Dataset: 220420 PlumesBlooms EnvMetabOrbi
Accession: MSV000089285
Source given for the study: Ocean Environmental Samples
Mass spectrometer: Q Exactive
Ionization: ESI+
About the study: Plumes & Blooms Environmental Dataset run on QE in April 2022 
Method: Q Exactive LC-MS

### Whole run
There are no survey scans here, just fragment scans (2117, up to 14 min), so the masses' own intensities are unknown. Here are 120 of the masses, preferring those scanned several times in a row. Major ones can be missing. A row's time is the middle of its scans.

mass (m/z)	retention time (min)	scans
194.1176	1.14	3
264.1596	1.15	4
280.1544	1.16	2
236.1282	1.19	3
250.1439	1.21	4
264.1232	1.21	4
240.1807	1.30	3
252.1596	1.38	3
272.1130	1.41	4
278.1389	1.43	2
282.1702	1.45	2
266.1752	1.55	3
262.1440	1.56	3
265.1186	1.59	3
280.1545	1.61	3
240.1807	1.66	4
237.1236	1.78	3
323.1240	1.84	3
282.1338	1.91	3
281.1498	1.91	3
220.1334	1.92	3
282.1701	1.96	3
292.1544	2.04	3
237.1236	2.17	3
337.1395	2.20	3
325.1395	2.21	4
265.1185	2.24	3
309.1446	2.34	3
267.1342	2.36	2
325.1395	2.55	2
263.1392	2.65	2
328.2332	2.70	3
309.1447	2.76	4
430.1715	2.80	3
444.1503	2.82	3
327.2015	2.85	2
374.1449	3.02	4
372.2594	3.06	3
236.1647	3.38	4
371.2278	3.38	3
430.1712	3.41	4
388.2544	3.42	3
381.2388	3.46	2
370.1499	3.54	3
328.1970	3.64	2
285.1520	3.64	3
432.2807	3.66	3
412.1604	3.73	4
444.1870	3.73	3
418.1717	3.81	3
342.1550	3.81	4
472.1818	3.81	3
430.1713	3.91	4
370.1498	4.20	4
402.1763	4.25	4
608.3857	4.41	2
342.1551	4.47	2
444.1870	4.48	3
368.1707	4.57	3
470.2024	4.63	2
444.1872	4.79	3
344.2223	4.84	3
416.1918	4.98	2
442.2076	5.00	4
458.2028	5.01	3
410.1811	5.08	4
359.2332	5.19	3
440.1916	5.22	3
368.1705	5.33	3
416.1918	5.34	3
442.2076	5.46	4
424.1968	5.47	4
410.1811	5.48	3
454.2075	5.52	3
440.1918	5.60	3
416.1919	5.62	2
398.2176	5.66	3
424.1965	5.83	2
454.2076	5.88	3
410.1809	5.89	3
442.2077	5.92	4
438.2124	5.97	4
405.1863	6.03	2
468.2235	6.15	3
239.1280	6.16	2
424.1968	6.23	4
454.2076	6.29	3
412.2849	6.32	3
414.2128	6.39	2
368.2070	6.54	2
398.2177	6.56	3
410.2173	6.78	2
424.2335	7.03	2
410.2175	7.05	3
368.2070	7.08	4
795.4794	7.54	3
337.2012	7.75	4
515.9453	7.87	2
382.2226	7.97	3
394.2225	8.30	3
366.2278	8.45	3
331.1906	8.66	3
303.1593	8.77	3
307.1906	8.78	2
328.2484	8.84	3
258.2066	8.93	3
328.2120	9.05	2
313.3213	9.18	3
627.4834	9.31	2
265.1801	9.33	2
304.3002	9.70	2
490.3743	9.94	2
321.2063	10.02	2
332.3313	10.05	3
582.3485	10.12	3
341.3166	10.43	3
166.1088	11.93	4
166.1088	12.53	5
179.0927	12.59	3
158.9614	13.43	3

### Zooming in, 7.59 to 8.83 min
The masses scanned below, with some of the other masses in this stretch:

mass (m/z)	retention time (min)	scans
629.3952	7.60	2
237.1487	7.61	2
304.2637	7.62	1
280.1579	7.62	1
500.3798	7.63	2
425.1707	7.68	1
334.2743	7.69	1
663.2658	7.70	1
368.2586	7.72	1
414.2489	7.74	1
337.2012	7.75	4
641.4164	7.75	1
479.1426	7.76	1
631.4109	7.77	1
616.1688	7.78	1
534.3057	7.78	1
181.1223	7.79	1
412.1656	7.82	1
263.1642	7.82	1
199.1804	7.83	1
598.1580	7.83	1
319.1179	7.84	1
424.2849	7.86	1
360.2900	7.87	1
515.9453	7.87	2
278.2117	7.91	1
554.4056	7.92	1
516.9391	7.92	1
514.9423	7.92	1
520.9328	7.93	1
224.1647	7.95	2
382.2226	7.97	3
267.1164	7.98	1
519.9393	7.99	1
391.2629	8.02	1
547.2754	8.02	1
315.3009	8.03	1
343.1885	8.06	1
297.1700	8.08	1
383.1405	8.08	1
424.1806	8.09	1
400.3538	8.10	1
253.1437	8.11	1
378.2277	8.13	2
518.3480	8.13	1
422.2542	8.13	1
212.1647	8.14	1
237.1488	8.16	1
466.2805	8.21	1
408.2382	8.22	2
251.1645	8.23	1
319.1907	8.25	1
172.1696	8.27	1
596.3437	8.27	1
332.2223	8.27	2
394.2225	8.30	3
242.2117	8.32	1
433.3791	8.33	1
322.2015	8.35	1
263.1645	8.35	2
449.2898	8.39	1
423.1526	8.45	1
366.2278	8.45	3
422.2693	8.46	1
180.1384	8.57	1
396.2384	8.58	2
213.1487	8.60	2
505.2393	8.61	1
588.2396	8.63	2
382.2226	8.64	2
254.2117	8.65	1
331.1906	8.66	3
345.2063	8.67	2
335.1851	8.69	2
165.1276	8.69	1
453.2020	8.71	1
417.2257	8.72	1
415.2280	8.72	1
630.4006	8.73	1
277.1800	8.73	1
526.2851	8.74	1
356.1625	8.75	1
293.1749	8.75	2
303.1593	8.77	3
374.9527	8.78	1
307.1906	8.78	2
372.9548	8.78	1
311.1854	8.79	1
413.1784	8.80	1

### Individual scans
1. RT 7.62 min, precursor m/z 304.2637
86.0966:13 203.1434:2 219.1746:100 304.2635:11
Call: C20H34NO+; most likely C20H33NO as [M+H]+. No structure assigned.
Ranked candidates for C20H33NO [M+H]+: 2,6-ditert-butyl-4-(piperidin-1-ylmethyl)phenol, CC(C)(C)c1cc(CN2CCCCC2)cc(C(C)(C)C)c1O, p=0.39 | 2,6-ditert-butyl-4-[(cyclopentylamino)methyl]phenol, CC(C)(C)c1cc(CNC2CCCC2)cc(C(C)(C)C)c1O, p=0.04 | other, p=0.57
Peak assignments: 86.0966 C5H12N+ | 219.1746 C15H23O+ | 304.2635 C20H34NO+ precursor

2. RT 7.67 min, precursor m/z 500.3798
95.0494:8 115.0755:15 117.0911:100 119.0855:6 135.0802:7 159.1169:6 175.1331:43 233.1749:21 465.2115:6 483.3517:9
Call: [M+NH4]+ of C24H50O9, probably PPG (8), CC(O)COC(C)COC(C)COC(C)COC(C)COC(C)COC(C)COC(C)CO.
Ranked candidates for C24H50O9 [M+NH4]+: PPG (8), CC(O)COC(C)COC(C)COC(C)COC(C)COC(C)COC(C)COC(C)CO, p=0.71 | OCCCOCCCOCCCOCCCOCCCOCCCOCCCOCCCO, p=0.05 | CC(O)COC(C)COC(C)COC(C)COCC(C)OCC(C)OCC(C)OCC(C)O, p=0.04 | other, p=0.20
Peak assignments: 95.0494 C6H7O+ | 115.0755 C6H11O2+ | 117.0911 C6H13O2+ | 119.0855 C9H11+ | 135.0802 C9H11O+ | 159.1169 C12H15+ | 175.1331 C9H19O3+ | 233.1749 C12H25O4+

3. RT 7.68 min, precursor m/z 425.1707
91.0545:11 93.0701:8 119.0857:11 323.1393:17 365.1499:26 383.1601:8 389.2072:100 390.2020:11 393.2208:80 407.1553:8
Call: Ion formula C23H25N2O6+; adduct and structure open. This scan alone may not settle the call. Some main peaks are unassigned, so the spectrum may be mixed.

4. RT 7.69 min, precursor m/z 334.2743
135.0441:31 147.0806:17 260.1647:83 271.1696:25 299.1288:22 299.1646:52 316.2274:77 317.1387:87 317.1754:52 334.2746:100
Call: Tentative composition C21H36NO2+. Some main peaks are unassigned, so the spectrum may be mixed.

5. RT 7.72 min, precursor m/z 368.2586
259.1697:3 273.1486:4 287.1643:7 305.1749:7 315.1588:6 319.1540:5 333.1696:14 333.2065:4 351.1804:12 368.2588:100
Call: Not annotated.

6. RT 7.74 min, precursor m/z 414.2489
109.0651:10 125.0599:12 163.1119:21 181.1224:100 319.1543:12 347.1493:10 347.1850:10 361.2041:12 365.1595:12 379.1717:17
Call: C21H36NO7+; most likely C21H32O7 as [M+NH4]+. No structure assigned.
Peak assignments: 109.0651 C7H9O+ | 125.0599 C7H9O2+ | 163.1119 C11H15O+ | 181.1224 C11H17O2+ | 319.1543 C18H23O5+ | 347.1850 C20H27O5+

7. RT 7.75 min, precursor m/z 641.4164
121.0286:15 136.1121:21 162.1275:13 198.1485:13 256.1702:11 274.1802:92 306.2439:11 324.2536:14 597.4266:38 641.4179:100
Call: Tentative composition C37H57N2O7+.
Peak assignments: 121.0286 C7H5O2+ | 136.1121 C9H14N+ | 162.1275 C11H16N+ | 198.1485 C11H20NO2+ | 256.1702 C17H22NO+ | 274.1802 C17H24NO2+ | 306.2439 C19H32NO2+ | 324.2536 C19H34NO3+ | 597.4266 C36H57N2O5+ | 641.4179 C37H57N2O7+ precursor

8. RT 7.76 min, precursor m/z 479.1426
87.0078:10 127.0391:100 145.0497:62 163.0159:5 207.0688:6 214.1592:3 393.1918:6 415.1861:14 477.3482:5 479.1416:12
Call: Tentative formulas, best first: C20H28KN2O9+, score 0.09. Low-mass fragments fit 145.0497 C6H9O4+, 127.0391 C6H7O3+, 87.0078 C3H3O3+.

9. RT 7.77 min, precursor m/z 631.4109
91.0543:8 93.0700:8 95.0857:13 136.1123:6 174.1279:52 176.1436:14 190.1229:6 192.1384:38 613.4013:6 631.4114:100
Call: Tentative formulas, best first: C39H55N2O5+, score 0.76. Top candidate: [M+H]+ of C39H54N2O5. If C39H55N2O5+: fragment formulas: 613.4013 C39H53N2O4+, 192.1384 C12H18NO+, 190.1229 C12H16NO+, 176.1436 C12H18N+, 174.1279 C12H16N+, 136.1123 C9H14N+, 95.0857 C7H11+, 93.0700 C7H9+, 91.0543 C7H7+. Losses from the precursor: H2O to 613.4013.

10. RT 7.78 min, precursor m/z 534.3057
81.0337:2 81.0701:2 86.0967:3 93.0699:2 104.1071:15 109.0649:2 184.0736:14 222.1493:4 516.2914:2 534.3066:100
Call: Tentative formulas, best first: C29H44NO8+, score 0.87. If C29H44NO8+: assigned ions: 222.1493 C13H20NO2+, 109.0649 C7H9O+, 104.1071 C5H14NO+, 93.0699 C7H9+, 86.0967 C5H12N+, 81.0701 C6H9+, 81.0337 C5H5O+.

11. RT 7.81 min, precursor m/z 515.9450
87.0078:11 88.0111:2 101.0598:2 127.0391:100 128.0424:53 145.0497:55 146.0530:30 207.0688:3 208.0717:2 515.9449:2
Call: Low-mass fragments fit 145.0497 C6H9O4+, 127.0391 C6H7O3+, 87.0078 C3H3O3+.

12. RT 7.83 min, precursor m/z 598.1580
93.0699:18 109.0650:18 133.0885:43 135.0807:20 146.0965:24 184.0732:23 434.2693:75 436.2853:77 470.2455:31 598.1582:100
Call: Low-mass fragments fit 146.0965 C10H12N+, 135.0807 C9H11O+, 109.0650 C7H9O+, 93.0699 C7H9+.

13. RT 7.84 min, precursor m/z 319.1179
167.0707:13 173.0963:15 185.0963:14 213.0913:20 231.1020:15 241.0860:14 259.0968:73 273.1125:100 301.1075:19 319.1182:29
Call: C17H19O6+; most likely C17H18O6 as [M+H]+. No structure assigned.
Peak assignments: 167.0707 C9H11O3+ | 173.0963 C12H13O+ | 185.0963 C13H13O+ | 213.0913 C14H13O2+ | 231.1020 C14H15O3+ | 241.0860 C15H13O3+ | 259.0968 C15H15O4+ | 273.1125 C16H17O4+ | 301.1075 C17H17O5+ | 319.1182 C17H19O6+ precursor

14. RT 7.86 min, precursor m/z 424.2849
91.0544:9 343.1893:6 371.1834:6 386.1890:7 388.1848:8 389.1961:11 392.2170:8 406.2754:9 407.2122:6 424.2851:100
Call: Tentative composition C27H38NO3+.
Peak assignments: 91.0544 C7H7+ | 406.2754 C27H36NO2+ | 424.2851 C27H38NO3+ precursor

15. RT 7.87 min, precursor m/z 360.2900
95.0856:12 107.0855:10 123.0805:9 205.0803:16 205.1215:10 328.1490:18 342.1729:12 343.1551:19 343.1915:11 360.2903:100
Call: Tentative composition C23H38NO2+.
Peak assignments: 95.0856 C7H11+ | 107.0855 C8H11+ | 123.0805 C8H11O+ | 360.2903 C23H38NO2+ precursor

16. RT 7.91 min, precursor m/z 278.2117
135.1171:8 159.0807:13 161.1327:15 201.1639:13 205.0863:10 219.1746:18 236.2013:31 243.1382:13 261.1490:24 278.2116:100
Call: C17H28NO2+; most likely C17H27NO2 as [M+H]+. No structure assigned.
Peak assignments: 135.1171 C10H15+ | 161.1327 C12H17+ | 201.1639 C15H21+ | 219.1746 C15H23O+ | 236.2013 C15H26NO+ | 278.2116 C17H28NO2+ precursor

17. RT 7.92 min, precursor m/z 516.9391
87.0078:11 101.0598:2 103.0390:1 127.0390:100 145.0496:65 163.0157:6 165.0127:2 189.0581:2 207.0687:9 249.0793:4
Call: Low-mass fragments fit 145.0496 C6H9O4+, 127.0390 C6H7O3+, 87.0078 C3H3O3+.

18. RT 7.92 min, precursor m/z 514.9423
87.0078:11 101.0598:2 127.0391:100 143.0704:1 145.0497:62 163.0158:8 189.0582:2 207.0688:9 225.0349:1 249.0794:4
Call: Low-mass fragments fit 145.0497 C6H9O4+, 127.0391 C6H7O3+, 87.0078 C3H3O3+.

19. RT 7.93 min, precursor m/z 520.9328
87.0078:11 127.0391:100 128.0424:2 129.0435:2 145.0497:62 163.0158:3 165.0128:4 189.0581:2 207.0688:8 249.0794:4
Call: Low-mass fragments fit 145.0497 C6H9O4+, 127.0391 C6H7O3+, 87.0078 C3H3O3+.

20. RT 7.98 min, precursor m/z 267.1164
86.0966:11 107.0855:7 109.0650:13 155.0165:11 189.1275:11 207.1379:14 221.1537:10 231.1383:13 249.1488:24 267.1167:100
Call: C13H19N2O2S+; most likely C13H18N2O2S as [M+H]+. No structure assigned. This scan alone may not settle the call.
Ranked candidates for C13H18N2O2S [M+H]+: Cc1ccc(S(=O)(=O)N=CN2CCCCC2)cc1, p=0.12 | other, p=0.88
Peak assignments: 86.0966 C5H12N+ | 107.0855 C8H11+ | 109.0650 C7H9O+ | 155.0165 C7H7O2S+ | 189.1275 C13H17O+ | 207.1379 C13H19O2+ | 267.1167 C13H19N2O2S+ precursor

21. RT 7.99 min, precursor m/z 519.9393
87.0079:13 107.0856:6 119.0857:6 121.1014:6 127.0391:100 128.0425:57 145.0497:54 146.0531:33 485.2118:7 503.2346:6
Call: Low-mass fragments fit 145.0497 C6H9O4+, 127.0391 C6H7O3+, 121.1014 C9H13+, 119.0857 C9H11+, 107.0856 C8H11+, 87.0079 C3H3O3+.

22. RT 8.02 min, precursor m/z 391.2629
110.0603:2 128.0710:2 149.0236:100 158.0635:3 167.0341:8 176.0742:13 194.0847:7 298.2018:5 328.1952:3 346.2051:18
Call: Tentative formulas, best first: C19H39N2O4S+, score 0.86. Top candidate: [M+H]+ of C19H38N2O4S. If C19H39N2O4S+: assigned ions: 346.2051 C17H32NO4S+, 298.2018 C16H28NO4+, 194.0847 C7H16NO3S+, 176.0742 C7H14NO2S+, 167.0341 C8H7O4+, 149.0236 C8H5O3+. Losses from the precursor: C2H7N to 346.2051.

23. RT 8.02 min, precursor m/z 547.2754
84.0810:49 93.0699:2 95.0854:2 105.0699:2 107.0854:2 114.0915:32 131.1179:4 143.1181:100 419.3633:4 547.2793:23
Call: Low-mass fragments fit 143.1181 C7H15N2O+, 114.0915 C6H12NO+, 84.0810 C5H10N+. Commonly read as 84.0810 (lysine or pipecolate immonium), though other structures fit.

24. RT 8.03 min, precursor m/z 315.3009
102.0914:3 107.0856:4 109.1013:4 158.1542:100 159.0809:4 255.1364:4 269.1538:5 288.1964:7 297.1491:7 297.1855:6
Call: The ion at 158.1542 would be the monomer if this is a proton-bound dimer. Tentative formulas, best first: C18H39N2O2+, score 0.21. Low-mass fragments fit 158.1542 C9H20NO+.

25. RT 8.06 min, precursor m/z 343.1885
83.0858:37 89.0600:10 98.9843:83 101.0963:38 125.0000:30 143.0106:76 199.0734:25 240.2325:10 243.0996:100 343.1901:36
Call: [M+H]+ of C14H31O7P; best candidate, uncertain: bis(2-butoxyethyl) 2-hydroxyethyl phosphate, CCCCOCCOP(=O)(OCCO)OCCOCCCC. Class: Organic phosphoric acids and derivatives.
Ranked candidates for C14H31O7P [M+H]+: bis(2-butoxyethyl) 2-hydroxyethyl phosphate, CCCCOCCOP(=O)(OCCO)OCCOCCCC, p=0.61 | CCCCOCCOCCOP(=O)(O)OCCOCCCC (in silico), p=0.05 | other, p=0.34
Peak assignments: 83.0858 C6H11+ | 89.0600 C4H9O2+ | 98.9843 H4O4P+ | 101.0963 C6H13O+ | 125.0000 C2H6O4P+ | 143.0106 C2H8O5P+ | 199.0734 C6H16O5P+ | 243.0996 C8H20O6P+ | 343.1901 C14H32O7P+ precursor

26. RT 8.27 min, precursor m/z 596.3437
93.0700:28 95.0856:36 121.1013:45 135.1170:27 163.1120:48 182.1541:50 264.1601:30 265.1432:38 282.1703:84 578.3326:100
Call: C31H50NO10+; most likely C31H49NO10 as [M+H]+. No structure assigned.
Peak assignments: 93.0700 C7H9+ | 95.0856 C7H11+ | 121.1013 C9H13+ | 135.1170 C10H15+ | 163.1120 C11H15O+ | 182.1541 C11H20NO+ | 264.1601 C15H22NO3+ | 265.1432 C15H21O4+ | 282.1703 C15H24NO4+ | 578.3326 C31H48NO9+

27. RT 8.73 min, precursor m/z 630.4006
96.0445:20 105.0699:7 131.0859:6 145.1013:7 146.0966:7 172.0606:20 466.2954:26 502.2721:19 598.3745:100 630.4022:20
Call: Tentative composition C36H56NO8+.
Peak assignments: 96.0445 C5H6NO+ | 105.0699 C8H9+ | 131.0859 C10H11+ | 145.1013 C11H13+ | 146.0966 C10H12N+ | 172.0606 C7H10NO4+ | 466.2954 C29H40NO4+ | 598.3745 C35H52NO7+ | 630.4022 C36H56NO8+ precursor

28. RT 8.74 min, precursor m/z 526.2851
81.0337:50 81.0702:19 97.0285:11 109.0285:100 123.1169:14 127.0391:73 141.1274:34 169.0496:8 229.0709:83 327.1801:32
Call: Tentative formulas, best first: C27H44NO7S+, score 0.18. Low-mass fragments fit 169.0496 C8H9O4+, 141.1274 C9H17O+, 127.0391 C6H7O3+, 123.1169 C9H15+, 109.0285 C6H5O2+, 97.0285 C5H5O2+, 81.0702 C6H9+, 81.0337 C5H5O+.

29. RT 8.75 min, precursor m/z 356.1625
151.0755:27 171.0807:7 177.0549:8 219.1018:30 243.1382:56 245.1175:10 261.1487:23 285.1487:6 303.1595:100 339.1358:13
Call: Tentative composition C18H27ClNO4+.
Peak assignments: 151.0755 C9H11O2+ | 171.0807 C12H11O+ | 177.0549 C10H9O3+ | 219.1018 C13H15O3+ | 243.1382 C16H19O2+ | 245.1175 C15H17O3+ | 261.1487 C16H21O3+ | 339.1358 C18H24ClO4+

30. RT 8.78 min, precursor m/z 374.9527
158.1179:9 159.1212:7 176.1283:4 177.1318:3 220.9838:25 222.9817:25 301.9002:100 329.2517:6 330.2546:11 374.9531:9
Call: Tentative composition C13H15Br2N2O+. The selected precursor is its M+2 isotope peak.

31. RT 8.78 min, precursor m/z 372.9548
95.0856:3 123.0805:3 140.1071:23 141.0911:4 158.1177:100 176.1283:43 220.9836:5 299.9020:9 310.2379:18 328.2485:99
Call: Tentative composition C13H15Br2N2O+. Some main peaks are unassigned, so the spectrum may be mixed.

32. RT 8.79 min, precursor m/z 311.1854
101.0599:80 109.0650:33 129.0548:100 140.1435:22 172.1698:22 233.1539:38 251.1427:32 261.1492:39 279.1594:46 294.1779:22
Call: C17H27O5+; most likely C17H26O5 as [M+H]+. No structure assigned.
Peak assignments: 101.0599 C5H9O2+ | 109.0650 C7H9O+ | 129.0548 C6H9O3+ | 233.1539 C15H21O2+ | 261.1492 C16H21O3+ | 279.1594 C16H23O4+

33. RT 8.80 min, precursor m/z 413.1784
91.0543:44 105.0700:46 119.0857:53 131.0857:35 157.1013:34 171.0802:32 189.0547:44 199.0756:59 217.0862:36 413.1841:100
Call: Tentative formulas, best first: C24H29O4S+, score 0.56; C18H30NaO9+, score 0.38. If C24H29O4S+: peaks explained: 217.0862 C13H13O3+, 199.0756 C13H11O2+, 189.0547 C11H9O3+, 171.0802 C12H11O+, 157.1013 C12H13+, 131.0857 C10H11+, 119.0857 C9H11+, 105.0700 C8H9+, 91.0543 C7H7+.

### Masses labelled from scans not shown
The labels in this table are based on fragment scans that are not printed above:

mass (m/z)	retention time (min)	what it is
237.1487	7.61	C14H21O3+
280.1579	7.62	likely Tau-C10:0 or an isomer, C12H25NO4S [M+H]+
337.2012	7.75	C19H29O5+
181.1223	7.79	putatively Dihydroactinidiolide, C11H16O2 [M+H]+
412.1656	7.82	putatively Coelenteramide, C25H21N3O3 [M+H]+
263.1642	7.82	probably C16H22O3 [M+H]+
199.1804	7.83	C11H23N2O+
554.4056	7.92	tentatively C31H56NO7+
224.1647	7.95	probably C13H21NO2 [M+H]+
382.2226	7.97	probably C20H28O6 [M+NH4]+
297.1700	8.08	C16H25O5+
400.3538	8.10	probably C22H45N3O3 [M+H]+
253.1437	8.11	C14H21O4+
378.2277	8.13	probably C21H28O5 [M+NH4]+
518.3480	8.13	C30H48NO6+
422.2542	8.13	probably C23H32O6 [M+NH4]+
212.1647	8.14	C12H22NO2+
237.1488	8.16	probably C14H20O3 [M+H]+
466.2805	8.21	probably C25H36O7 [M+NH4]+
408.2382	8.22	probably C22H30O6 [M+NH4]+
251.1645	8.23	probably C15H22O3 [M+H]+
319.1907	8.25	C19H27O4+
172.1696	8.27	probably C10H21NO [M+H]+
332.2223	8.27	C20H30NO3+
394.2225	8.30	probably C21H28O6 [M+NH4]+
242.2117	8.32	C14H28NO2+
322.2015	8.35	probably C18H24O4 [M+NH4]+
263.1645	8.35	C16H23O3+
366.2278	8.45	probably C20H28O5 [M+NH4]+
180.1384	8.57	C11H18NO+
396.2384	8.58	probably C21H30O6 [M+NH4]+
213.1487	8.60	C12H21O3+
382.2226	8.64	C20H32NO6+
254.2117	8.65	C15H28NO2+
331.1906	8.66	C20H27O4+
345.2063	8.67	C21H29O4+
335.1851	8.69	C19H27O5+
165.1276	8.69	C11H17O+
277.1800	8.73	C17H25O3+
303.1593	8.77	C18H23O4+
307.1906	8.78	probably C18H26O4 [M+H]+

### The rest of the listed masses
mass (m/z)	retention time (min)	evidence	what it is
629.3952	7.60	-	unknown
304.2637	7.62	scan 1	probably C20H33NO [M+H]+
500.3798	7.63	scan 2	likely PPG (8), C24H50O9 [M+NH4]+, usually a lab contaminant
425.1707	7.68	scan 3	probably C23H25N2O6+ (the spectrum may be mixed)
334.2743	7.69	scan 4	tentatively C21H36NO2+ (the spectrum may be mixed)
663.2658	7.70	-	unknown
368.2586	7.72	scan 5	unknown
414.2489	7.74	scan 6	probably C21H32O7 [M+NH4]+
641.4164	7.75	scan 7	tentatively C37H57N2O7+
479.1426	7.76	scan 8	unknown
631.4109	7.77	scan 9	unknown
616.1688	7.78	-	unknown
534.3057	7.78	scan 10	unknown
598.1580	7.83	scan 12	unknown
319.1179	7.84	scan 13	probably C17H18O6 [M+H]+
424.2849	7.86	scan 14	tentatively C27H38NO3+
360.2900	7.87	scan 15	tentatively C23H38NO2+
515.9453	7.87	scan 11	unknown
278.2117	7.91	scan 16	probably C17H27NO2 [M+H]+
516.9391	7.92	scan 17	unknown
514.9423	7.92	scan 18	unknown
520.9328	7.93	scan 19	unknown
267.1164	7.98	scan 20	probably C13H18N2O2S [M+H]+
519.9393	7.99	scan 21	unknown
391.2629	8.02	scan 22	unknown
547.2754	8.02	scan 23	unknown
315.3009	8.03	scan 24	unknown
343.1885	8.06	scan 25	tentatively bis(2-butoxyethyl) 2-hydroxyethyl phosphate, C14H31O7P [M+H]+, usually a lab contaminant
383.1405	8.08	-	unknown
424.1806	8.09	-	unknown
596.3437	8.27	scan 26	probably C31H49NO10 [M+H]+
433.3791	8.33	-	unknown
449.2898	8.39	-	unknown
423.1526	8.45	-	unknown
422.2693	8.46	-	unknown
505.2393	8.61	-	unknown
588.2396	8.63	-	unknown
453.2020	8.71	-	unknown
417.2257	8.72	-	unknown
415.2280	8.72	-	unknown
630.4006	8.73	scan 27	tentatively C36H56NO8+
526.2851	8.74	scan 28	unknown
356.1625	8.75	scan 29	tentatively C18H27ClNO4+
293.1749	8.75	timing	probably [M+H-H2O]+ of the molecule that gives 311.1854 (C17H26O5)
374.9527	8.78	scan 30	perhaps an isotope peak of C13H15Br2N2O+
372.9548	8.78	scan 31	tentatively C13H15Br2N2O+ (the spectrum may be mixed)
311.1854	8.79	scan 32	probably C17H26O5 [M+H]+
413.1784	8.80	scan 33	unknown

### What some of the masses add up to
- At 8.79 min, 2 masses probably come from one molecule, C17H26O5: 311.1854 [M+H]+ and 293.1749 [M+H-H2O]+.